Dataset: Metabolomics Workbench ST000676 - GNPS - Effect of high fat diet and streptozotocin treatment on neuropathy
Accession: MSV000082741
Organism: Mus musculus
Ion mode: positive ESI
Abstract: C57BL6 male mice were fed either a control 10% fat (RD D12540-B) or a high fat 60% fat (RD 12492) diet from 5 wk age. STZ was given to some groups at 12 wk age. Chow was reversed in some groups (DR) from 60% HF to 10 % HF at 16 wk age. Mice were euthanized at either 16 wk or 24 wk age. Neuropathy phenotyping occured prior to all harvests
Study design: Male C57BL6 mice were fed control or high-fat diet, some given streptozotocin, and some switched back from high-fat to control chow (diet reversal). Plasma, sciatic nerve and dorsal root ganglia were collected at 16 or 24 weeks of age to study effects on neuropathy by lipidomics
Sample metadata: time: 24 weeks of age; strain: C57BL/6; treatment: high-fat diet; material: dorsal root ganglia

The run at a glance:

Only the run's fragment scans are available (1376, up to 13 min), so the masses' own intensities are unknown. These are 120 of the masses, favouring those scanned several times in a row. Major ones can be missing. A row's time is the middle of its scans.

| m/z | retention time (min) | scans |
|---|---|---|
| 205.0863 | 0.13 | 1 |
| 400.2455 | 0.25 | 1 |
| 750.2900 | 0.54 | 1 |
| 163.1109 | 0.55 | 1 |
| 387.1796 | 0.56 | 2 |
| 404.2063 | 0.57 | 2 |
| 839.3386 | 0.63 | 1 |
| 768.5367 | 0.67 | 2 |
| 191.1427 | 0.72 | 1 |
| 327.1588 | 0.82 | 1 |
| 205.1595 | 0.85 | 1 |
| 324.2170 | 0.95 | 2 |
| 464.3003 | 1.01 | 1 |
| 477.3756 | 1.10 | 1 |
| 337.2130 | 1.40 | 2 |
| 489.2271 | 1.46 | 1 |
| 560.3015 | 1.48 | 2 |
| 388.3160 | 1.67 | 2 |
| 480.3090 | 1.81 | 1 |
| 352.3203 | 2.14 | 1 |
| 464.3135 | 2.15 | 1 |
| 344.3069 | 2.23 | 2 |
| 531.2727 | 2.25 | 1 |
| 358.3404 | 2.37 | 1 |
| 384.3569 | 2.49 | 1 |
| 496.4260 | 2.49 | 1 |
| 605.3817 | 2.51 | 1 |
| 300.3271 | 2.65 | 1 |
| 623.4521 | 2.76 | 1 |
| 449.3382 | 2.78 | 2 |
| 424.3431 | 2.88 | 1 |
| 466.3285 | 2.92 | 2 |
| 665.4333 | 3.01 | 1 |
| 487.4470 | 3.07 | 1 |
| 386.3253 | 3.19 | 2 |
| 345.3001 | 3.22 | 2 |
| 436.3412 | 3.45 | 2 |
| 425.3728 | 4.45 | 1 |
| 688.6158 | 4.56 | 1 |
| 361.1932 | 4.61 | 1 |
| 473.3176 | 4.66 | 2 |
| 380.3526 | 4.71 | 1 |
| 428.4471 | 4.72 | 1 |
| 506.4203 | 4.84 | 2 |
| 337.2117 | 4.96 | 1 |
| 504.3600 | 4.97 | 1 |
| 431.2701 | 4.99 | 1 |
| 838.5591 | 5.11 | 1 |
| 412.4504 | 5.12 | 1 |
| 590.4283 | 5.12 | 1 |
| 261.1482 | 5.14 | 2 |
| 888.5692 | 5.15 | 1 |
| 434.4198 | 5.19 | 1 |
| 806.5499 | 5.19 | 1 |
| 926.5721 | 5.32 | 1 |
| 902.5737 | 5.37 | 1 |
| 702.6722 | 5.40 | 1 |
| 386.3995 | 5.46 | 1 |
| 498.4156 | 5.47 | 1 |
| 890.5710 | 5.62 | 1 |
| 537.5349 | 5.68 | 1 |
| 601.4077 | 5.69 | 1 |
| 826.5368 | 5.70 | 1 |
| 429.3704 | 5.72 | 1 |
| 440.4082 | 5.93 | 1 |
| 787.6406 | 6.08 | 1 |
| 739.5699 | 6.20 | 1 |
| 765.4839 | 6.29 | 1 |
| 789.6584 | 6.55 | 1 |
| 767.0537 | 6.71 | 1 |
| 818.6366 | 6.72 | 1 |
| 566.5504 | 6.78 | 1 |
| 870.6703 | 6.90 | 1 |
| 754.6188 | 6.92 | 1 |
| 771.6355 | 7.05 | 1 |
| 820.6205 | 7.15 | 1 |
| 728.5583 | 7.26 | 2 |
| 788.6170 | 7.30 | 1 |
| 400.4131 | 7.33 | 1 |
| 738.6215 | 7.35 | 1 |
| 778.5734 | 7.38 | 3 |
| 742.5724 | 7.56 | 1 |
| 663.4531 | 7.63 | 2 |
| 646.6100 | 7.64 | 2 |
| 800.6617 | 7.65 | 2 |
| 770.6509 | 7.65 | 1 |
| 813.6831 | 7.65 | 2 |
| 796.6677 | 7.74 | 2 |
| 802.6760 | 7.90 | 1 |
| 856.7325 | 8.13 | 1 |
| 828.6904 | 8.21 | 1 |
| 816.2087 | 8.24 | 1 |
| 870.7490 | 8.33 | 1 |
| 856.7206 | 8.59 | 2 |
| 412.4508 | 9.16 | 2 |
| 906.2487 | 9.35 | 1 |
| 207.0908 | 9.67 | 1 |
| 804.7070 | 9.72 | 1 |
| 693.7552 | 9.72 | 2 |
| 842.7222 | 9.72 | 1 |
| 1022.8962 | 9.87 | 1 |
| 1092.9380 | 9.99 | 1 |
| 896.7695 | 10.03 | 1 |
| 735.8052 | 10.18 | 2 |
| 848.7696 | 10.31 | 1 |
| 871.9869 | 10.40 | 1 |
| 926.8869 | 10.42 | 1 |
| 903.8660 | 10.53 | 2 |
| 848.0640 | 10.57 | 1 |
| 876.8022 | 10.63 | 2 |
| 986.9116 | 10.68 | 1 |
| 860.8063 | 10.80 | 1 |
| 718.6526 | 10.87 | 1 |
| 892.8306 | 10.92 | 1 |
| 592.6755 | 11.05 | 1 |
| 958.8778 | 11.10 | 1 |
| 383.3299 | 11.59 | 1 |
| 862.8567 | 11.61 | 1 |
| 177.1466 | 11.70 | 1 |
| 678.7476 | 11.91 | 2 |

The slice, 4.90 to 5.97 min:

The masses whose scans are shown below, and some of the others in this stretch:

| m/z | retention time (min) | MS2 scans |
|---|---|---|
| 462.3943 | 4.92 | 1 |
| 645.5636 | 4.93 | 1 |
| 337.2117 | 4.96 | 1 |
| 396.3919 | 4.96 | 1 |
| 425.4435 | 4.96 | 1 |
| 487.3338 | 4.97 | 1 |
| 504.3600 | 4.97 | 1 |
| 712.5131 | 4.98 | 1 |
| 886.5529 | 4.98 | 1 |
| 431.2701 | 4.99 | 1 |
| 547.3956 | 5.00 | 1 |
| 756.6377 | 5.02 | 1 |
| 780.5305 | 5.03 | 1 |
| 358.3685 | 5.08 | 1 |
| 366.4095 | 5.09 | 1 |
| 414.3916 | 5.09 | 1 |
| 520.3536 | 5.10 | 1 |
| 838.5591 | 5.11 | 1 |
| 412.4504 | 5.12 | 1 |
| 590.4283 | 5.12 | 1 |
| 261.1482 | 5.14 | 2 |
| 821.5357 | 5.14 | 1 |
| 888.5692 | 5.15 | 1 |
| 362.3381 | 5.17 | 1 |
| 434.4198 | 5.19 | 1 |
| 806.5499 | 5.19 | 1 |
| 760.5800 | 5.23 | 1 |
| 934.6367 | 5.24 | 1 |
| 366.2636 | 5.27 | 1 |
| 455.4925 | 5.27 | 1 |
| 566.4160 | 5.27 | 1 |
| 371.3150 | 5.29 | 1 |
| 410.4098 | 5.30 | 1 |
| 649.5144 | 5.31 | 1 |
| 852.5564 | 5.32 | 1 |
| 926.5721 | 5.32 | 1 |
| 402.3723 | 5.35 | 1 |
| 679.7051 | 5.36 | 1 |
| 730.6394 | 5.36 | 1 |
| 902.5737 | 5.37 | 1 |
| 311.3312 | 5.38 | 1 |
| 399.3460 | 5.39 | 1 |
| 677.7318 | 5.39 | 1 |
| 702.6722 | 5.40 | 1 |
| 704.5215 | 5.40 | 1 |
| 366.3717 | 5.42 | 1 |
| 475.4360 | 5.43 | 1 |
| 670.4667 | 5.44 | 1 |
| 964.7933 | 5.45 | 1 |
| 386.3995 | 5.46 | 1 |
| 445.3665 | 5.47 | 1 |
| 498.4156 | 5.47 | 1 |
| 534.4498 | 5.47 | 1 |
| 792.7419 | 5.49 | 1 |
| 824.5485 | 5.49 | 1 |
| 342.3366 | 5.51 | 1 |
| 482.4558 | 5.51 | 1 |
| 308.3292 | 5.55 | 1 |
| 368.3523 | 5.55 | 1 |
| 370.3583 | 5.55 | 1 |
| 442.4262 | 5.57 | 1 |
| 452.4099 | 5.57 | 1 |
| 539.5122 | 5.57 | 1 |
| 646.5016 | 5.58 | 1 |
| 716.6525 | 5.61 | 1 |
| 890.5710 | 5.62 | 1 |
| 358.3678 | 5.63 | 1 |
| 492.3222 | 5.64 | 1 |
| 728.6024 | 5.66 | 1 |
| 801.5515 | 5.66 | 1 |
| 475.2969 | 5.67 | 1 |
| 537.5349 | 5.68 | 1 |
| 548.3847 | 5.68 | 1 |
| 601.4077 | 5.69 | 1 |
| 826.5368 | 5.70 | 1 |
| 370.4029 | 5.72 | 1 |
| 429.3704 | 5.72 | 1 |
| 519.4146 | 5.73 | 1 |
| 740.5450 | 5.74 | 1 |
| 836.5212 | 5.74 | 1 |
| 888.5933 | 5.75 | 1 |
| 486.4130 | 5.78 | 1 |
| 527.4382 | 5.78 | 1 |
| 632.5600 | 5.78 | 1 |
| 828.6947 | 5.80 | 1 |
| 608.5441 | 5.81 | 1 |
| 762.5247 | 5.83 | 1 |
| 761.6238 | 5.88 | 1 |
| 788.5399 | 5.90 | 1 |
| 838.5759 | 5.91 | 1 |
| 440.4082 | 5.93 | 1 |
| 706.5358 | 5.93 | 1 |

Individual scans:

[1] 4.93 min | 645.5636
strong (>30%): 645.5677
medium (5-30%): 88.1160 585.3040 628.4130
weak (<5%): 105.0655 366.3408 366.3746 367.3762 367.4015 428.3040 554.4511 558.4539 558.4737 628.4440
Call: Low-mass fragments fit 105.0655 C3H9N2O2+. No formula scored well. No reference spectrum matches.

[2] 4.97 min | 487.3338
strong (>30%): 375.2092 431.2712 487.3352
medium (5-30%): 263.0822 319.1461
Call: C30H48O3P+; most likely C30H47O3P as [M+H]+. No structure assigned. (p = 0.98).
Structure candidates for C30H47O3P [M+H]+, most likely first: 8% CCP(=O)(Oc1ccc(C(C)(C)C)cc1C(C)(C)C)Oc1ccc(C(C)(C)C)cc1C(C)(C)C (in silico); 6% bis(2,4-ditert-butyl-6-methylphenyl) hydrogen phosphite, Cc1cc(C(C)(C)C)cc(C(C)(C)C)c1OP(O)Oc1c(C)cc(C(C)(C)C)cc1C(C)(C)C; 4% bis(2,4-ditert-butylphenyl) ethyl phosphite, CCOP(Oc1ccc(C(C)(C)C)cc1C(C)(C)C)Oc1ccc(C(C)(C)C)cc1C(C)(C)C; 4% bis(2,6-ditert-butyl-4-methylphenyl) hydrogen phosphite, Cc1cc(C(C)(C)C)c(OP(O)Oc2c(C(C)(C)C)cc(C)cc2C(C)(C)C)c(C(C)(C)C)c1; 78% other
Peaks: 487.3352: C30H48O3P+ (precursor); 431.2712: C26H40O3P+; 375.2092: C22H32O3P+; 319.1461: C18H24O3P+; 263.0822: C14H16O3P+

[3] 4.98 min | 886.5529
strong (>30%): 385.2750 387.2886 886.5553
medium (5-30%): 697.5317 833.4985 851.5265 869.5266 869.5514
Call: C50H81NO10P+; most likely C50H77O10P as [M+NH4]+. No structure assigned. (p = 0.96).
Peaks: 886.5553: C50H81NO10P+ (precursor); 869.5266: C50H78O10P+; 697.5317: C44H74O4P+; 387.2886: C25H39O3+; 385.2750: C25H37O3+

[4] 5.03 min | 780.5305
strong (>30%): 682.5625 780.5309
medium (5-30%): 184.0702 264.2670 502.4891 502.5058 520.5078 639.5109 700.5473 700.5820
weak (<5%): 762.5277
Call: Composition C40H78NO11S+; not identified further. (p = 0.97).
Peaks: 780.5309: C40H78NO11S+ (precursor); 682.5625: C40H76NO7+; 520.5078: C34H66NO2+; 264.2670: C18H34N+

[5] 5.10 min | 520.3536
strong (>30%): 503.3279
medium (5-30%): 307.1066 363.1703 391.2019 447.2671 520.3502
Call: C30H51NO4P+; most likely C30H47O4P as [M+NH4]+. No structure assigned. (p = 0.86).
Structure candidates for C30H47O4P [M+NH4]+, most likely first: 46% bis(2,4-ditert-butylphenyl) ethyl phosphate, CCOP(=O)(Oc1ccc(C(C)(C)C)cc1C(C)(C)C)Oc1ccc(C(C)(C)C)cc1C(C)(C)C; 4% bis(4-nonylphenyl) hydrogen phosphate, CCCCCCCCCc1ccc(OP(=O)(O)Oc2ccc(CCCCCCCCC)cc2)cc1; 50% other
Peaks: 520.3502: C30H51NO4P+ (precursor); 503.3279: C30H48O4P+; 447.2671: C26H40O4P+; 391.2019: C22H32O4P+; 363.1703: C20H28O4P+

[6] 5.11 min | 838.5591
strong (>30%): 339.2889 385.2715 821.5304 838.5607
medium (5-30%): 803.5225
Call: Best ion formula, uncertain: C46H81NO10P+.
Peaks: 838.5607: C46H81NO10P+ (precursor); 821.5304: C46H78O10P+; 803.5225: C46H76O9P+; 339.2889: C21H39O3+

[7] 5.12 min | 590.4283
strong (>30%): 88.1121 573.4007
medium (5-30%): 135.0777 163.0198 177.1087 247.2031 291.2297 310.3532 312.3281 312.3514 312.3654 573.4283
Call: Mass differences fit NH3 to 573.4007. Low-mass fragments fit 88.1121 C5H14N+. No formula scored well. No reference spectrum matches.

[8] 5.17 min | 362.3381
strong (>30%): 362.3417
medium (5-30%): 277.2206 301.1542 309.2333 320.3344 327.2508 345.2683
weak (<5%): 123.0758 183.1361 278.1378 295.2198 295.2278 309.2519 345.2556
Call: No formula scored well. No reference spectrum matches.

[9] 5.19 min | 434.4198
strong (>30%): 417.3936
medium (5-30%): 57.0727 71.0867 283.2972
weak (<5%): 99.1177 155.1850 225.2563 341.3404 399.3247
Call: Mass differences fit NH3 to 417.3936. No formula scored well. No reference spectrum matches.

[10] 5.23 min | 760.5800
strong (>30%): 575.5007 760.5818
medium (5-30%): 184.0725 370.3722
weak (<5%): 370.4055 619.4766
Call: Probably PC 34:1, C42H82NO8P, as [M+H]+. (p = 0.90).
Peaks: 760.5818: C42H83NO8P+ (precursor); 575.5007: C37H67O4+; 370.4055: C24H52NO+; 184.0725: C5H15NO4P+

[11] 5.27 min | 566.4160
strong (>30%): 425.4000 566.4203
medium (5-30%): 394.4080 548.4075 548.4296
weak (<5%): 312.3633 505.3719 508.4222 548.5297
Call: Lipid: LPE 24:0 (C29H60NO7P, [M+H]+). Branching and the place of the chain on the backbone are not determined.
Peaks: 566.4203: C29H61NO7P+ (precursor); 548.4075: C29H59NO6P+; 425.4000: C27H53O3+; 312.3633: C21H46N+

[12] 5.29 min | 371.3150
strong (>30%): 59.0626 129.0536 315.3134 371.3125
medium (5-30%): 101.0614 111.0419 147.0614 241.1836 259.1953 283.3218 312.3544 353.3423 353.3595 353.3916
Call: Composition C22H43O4+; not identified further.

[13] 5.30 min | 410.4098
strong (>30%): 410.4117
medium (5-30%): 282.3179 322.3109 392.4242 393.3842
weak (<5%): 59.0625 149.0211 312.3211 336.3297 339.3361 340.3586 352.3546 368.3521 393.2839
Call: C25H52N3O+; most likely C25H51N3O as [M+H]+. No structure assigned. (p = 0.98).
Peaks: 410.4117: C25H52N3O+ (precursor); 393.3842: C25H49N2O+; 340.3586: C22H46NO+; 339.3361: C21H43N2O+; 322.3109: C21H40NO+

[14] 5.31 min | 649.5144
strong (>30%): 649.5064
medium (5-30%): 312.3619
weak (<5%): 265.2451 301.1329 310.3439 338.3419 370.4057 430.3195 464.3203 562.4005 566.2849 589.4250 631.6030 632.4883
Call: No formula scored well. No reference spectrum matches.

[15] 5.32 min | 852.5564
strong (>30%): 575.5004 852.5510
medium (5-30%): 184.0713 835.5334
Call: [M+NH4]+ of PI 34:2, C43H79O13P (rule-based lipid annotation). Sum composition; the individual chains are not resolved.
Peaks: 852.5510: C43H83NO13P+ (precursor); 835.5334: C43H80O13P+; 575.5004: C37H67O4+

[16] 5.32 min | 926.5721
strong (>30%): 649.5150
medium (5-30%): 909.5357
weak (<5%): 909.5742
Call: phosphatidylinositol; PI 40:7; C49H81O13P; [M+NH4]+.

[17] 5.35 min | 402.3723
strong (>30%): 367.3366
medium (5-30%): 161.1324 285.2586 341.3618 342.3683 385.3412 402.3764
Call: Composition C27H48NO+; not identified further. (p = 1.00).
Peaks: 402.3764: C27H48NO+ (precursor); 367.3366: C27H43+; 285.2586: C21H33+; 161.1324: C12H17+

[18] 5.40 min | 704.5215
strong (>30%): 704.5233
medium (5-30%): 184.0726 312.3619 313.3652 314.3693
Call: Probably PC 30:1, C38H74NO8P, as [M+H]+. (p = 0.87).
Peaks: 704.5233: C38H75NO8P+ (precursor); 312.3619: C21H46N+; 184.0726: C5H15NO4P+

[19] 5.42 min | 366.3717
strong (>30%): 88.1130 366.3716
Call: Composition C24H48NO+; not identified further. A better scan would help confirm this.

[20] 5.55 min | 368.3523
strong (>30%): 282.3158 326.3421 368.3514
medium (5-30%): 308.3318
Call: Composition C23H46NO2+; not identified further. (p = 0.98).
Peaks: 368.3514: C23H46NO2+ (precursor); 326.3421: C21H44NO+; 308.3318: C21H42N+; 282.3158: C19H40N+

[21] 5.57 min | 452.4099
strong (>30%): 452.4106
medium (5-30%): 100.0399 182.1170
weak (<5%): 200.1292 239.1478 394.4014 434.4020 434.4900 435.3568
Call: Formula candidates: C28H54NO3+, score 0.93. If right, neutral C28H53NO3, [M+H]+. If C28H54NO3+: assigned ions: 182.1170 C10H16NO2+, 100.0399 C4H6NO2+. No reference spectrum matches.

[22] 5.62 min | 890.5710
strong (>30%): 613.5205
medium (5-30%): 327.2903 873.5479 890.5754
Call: Composition C46H85NO13P+; not identified further. (p = 0.99).
Peaks: 890.5754: C46H85NO13P+ (precursor); 873.5479: C46H82O13P+; 327.2903: C20H39O3+

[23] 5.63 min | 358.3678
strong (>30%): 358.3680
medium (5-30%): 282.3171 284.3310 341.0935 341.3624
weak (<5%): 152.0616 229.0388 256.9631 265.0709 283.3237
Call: Best ion formula, uncertain: C22H48NO2+. A better scan would help confirm this.

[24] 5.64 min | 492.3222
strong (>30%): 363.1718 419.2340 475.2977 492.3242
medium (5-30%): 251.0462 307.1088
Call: C28H47NO4P+; most likely C28H43O4P as [M+NH4]+. No structure assigned. (p = 0.94). Likely class: Organic phosphoric acids and derivatives.
Structure candidates for C28H43O4P [M+NH4]+, most likely first: 63% bis(2,4-ditert-butylphenyl) hydrogen phosphate, CC(C)(C)c1ccc(OP(=O)(O)Oc2ccc(C(C)(C)C)cc2C(C)(C)C)c(C(C)(C)C)c1; 37% other
Peaks: 492.3242: C28H47NO4P+ (precursor); 475.2977: C28H44O4P+; 419.2340: C24H36O4P+; 363.1718: C20H28O4P+; 307.1088: C16H20O4P+; 251.0462: C12H12O4P+

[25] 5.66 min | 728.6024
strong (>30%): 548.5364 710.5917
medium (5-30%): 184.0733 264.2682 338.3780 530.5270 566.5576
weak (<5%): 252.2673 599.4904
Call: C42H82NO8+; most likely C42H81NO8 as [M+H]+. No structure assigned. (p = 0.97).
Peaks: 710.5917: C42H80NO7+; 599.4904: C35H67O7+; 548.5364: C36H70NO2+; 530.5270: C36H68NO+; 338.3780: C23H48N+; 264.2682: C18H34N+; 252.2673: C17H34N+

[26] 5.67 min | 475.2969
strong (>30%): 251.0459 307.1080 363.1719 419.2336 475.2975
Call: Comes out with scan 24, and together they fit one molecule, C28H43O4P, as [M+NH4]+ there and [M+H]+ here. Tentatively bis(2,4-ditert-butylphenyl) hydrogen phosphate, CC(C)(C)c1ccc(OP(=O)(O)Oc2ccc(C(C)(C)C)cc2C(C)(C)C)c(C(C)(C)C)c1 (C28H43O4P, [M+H]+). (p = 0.59).
Structure candidates for C28H43O4P [M+H]+, most likely first: 59% bis(2,4-ditert-butylphenyl) hydrogen phosphate, CC(C)(C)c1ccc(OP(=O)(O)Oc2ccc(C(C)(C)C)cc2C(C)(C)C)c(C(C)(C)C)c1; 41% other
Peaks: 475.2975: C28H44O4P+ (precursor); 419.2336: C24H36O4P+; 363.1719: C20H28O4P+; 307.1080: C16H20O4P+; 251.0459: C12H12O4P+

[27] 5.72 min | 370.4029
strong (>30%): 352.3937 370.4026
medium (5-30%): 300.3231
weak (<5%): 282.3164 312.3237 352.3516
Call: C24H52NO+; most likely C24H51NO as [M+H]+. No structure assigned. A better scan would help confirm this. (p = 0.78).
Peaks: 370.4026: C24H52NO+ (precursor); 352.3937: C24H50N+; 282.3164: C19H40N+

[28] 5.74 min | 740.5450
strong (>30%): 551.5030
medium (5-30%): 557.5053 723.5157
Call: Level 3: PG 32:0 | C38H75O10P | [M+NH4]+. Only the total of carbons and double bonds is known.
Peaks: 723.5157: C38H76O10P+; 557.5053: C34H70O3P+; 551.5030: C35H67O4+

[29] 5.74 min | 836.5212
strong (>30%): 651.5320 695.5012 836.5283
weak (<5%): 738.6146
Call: phosphatidylethanolamine; PE 44:12; C49H74NO8P; [M+H]+. Sum composition; the individual chains are not resolved.
Peaks: 836.5283: C49H75NO8P+ (precursor); 651.5320: C43H71O4+

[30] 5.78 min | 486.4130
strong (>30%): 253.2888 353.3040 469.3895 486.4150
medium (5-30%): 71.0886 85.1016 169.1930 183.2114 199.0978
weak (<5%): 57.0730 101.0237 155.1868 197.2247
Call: C28H56NO5+; most likely C28H52O5 as [M+NH4]+. No structure assigned. (p = 0.97).
Peaks: 486.4150: C28H56NO5+ (precursor); 469.3895: C28H53O5+; 353.3040: C22H41O3+; 253.2888: C18H37+; 183.2114: C13H27+; 101.0237: C4H5O3+; 85.1016: C6H13+

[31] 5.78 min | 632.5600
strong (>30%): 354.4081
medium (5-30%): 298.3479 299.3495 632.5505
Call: Formula candidates: C40H74NO4+, score 0.66. If C40H74NO4+: assigned ions: 354.4081 C24H52N+, 298.3479 C20H44N+. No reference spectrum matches.

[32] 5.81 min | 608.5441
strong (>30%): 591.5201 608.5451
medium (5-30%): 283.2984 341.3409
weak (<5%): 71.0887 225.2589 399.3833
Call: C34H74NO7+; most likely C34H70O7 as [M+NH4]+. No structure assigned. (p = 0.94).
Structure candidates for C34H70O7 [M+NH4]+, most likely first: 21% CCCCCCCCCCCCCCCCOCC(C)OCC(C)OCC(C)OCC(C)OCC(C)OCC(C)O (in silico); 79% other
Peaks: 608.5451: C34H74NO7+ (precursor); 591.5201: C34H71O7+; 283.2984: C19H39O+

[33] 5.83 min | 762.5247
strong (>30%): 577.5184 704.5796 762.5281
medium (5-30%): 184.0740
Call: Lipid: PS 34:1 (C40H76NO10P, [M+H]+).
Peaks: 762.5281: C40H77NO10P+ (precursor); 577.5184: C37H69O4+

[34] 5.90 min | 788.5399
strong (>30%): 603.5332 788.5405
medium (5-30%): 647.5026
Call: [M+H]+ of PS 36:2, C42H78NO10P (rule-based lipid annotation).
Peaks: 788.5405: C42H79NO10P+ (precursor); 603.5332: C39H71O4+

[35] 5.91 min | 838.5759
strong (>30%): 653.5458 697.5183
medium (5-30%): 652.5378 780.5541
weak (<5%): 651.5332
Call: Best ion formula, uncertain: C50H81NO7P+. Another ion of the same compound would help confirm this. (p = 0.53)

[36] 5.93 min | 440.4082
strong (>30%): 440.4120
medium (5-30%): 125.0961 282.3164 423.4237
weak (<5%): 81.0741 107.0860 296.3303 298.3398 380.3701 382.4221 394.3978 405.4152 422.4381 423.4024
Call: Formula candidates: C27H54NO3+, score 0.60. If right, neutral C27H53NO3, [M+H]+. If C27H54NO3+: assigned product ions: 296.3303 C20H42N+, 282.3164 C19H40N+, 125.0961 C8H13O+, 107.0860 C8H11+. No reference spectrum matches.

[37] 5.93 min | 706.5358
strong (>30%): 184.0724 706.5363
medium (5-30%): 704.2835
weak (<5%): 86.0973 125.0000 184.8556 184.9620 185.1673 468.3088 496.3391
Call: PC 30:0, C38H76NO8P, [M+H]+; phosphatidylcholine by its class-specific fragments. Only the total of carbons and double bonds is known.
Peaks: 706.5363: C38H77NO8P+ (precursor); 496.3391: C24H51NO7P+; 468.3088: C22H47NO7P+; 184.0724: C5H15NO4P+; 125.0000: C2H6O4P+

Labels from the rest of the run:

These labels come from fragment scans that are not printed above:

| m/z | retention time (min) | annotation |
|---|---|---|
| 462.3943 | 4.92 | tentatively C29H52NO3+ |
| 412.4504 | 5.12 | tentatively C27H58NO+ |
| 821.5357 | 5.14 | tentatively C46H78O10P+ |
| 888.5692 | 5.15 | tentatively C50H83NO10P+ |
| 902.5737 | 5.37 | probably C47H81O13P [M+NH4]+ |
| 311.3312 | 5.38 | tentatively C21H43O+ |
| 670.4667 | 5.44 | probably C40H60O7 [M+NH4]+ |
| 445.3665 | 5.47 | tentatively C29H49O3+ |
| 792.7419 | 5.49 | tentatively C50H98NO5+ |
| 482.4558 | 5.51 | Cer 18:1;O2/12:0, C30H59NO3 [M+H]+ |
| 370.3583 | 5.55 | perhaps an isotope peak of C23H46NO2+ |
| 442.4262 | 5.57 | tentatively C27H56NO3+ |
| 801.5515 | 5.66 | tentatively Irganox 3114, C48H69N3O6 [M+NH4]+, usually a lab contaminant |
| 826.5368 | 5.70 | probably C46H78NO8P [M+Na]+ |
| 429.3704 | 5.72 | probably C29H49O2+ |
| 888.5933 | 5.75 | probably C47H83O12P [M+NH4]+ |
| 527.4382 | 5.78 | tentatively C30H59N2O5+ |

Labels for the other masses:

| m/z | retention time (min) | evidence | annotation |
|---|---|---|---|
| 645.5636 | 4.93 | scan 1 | unknown |
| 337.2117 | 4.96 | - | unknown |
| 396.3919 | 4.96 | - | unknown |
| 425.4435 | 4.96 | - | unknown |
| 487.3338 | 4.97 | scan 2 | probably C30H47O3P [M+H]+ |
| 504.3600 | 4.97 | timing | probably [M+NH4]+ of the molecule that gives 487.3338 (C30H47O3P) |
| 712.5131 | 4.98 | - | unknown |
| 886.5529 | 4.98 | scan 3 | probably C50H77O10P [M+NH4]+ |
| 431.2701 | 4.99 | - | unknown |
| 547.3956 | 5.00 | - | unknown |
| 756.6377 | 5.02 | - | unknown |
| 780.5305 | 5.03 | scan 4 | C40H78NO11S+ |
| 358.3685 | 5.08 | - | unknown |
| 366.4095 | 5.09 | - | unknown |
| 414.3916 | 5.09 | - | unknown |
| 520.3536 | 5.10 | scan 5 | probably C30H47O4P [M+NH4]+ |
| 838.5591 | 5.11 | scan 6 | tentatively C46H81NO10P+ |
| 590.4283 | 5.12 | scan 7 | unknown |
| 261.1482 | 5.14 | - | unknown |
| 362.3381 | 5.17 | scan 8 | unknown |
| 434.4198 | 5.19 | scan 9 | unknown |
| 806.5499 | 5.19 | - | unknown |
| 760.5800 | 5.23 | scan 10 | likely PC 34:1, C42H82NO8P [M+H]+ |
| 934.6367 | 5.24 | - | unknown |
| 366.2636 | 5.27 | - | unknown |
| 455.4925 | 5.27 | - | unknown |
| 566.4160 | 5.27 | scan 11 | LPE 24:0, C29H60NO7P [M+H]+ |
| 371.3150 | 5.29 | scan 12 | probably C22H43O4+ |
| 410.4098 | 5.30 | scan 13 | probably C25H51N3O [M+H]+ |
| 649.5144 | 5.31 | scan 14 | unknown |
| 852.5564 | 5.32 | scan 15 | PI 34:2, C43H79O13P [M+NH4]+ |
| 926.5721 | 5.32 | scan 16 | PI 40:7, C49H81O13P [M+NH4]+ |
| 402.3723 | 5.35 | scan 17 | C27H48NO+ |
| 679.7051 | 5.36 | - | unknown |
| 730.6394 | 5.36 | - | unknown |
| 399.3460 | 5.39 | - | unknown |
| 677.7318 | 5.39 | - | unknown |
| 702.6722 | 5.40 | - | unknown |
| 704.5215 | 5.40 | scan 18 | likely PC 30:1, C38H74NO8P [M+H]+ |
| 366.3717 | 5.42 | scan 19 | probably C24H48NO+ |
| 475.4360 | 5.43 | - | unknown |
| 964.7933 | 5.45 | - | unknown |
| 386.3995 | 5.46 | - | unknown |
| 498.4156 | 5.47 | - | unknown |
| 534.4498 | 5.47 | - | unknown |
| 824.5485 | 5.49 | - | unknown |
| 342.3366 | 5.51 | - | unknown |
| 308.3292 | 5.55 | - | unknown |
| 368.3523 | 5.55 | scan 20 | C23H46NO2+ |
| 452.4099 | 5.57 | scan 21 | unknown |
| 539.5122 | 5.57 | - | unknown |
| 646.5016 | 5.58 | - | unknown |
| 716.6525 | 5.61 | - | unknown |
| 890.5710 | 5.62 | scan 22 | C46H85NO13P+ |
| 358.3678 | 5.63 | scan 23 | tentatively C22H48NO2+ |
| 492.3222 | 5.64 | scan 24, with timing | probably [M+NH4]+ of the molecule that gives 475.2969 (C28H43O4P), usually a lab contaminant |
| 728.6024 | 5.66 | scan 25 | probably C42H81NO8 [M+H]+ |
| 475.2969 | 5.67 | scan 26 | tentatively bis(2,4-ditert-butylphenyl) hydrogen phosphate, C28H43O4P [M+H]+, usually a lab contaminant |
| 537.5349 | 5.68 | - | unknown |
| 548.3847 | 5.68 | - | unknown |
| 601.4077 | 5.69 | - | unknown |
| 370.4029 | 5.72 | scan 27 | probably C24H51NO [M+H]+ |
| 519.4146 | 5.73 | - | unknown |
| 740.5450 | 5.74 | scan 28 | PG 32:0 or its isomer BMP, C38H75O10P [M+NH4]+ |
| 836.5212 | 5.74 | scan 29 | PE 44:12, C49H74NO8P [M+H]+ |
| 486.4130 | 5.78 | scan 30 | probably C28H52O5 [M+NH4]+ |
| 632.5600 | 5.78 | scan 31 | unknown |
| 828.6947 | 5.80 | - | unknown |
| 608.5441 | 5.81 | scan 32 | probably C34H70O7 [M+NH4]+ |
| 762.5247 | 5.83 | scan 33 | PS 34:1, C40H76NO10P [M+H]+ |
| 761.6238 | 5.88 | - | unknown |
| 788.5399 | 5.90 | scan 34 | PS 36:2, C42H78NO10P [M+H]+ |
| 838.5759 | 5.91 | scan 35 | tentatively C50H81NO7P+ |
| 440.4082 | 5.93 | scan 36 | unknown |
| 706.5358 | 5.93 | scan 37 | PC 30:0, C38H76NO8P [M+H]+ |

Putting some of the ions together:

- At 4.97 min, 2 masses probably come from one molecule, C30H47O3P: 487.3338 [M+H]+ and 504.3600 [M+NH4]+.
- At 5.67 min, 2 masses probably come from one molecule, tentatively bis(2,4-ditert-butylphenyl) hydrogen phosphate (C28H43O4P), usually a lab contaminant: 475.2969 [M+H]+ and 492.3222 [M+NH4]+.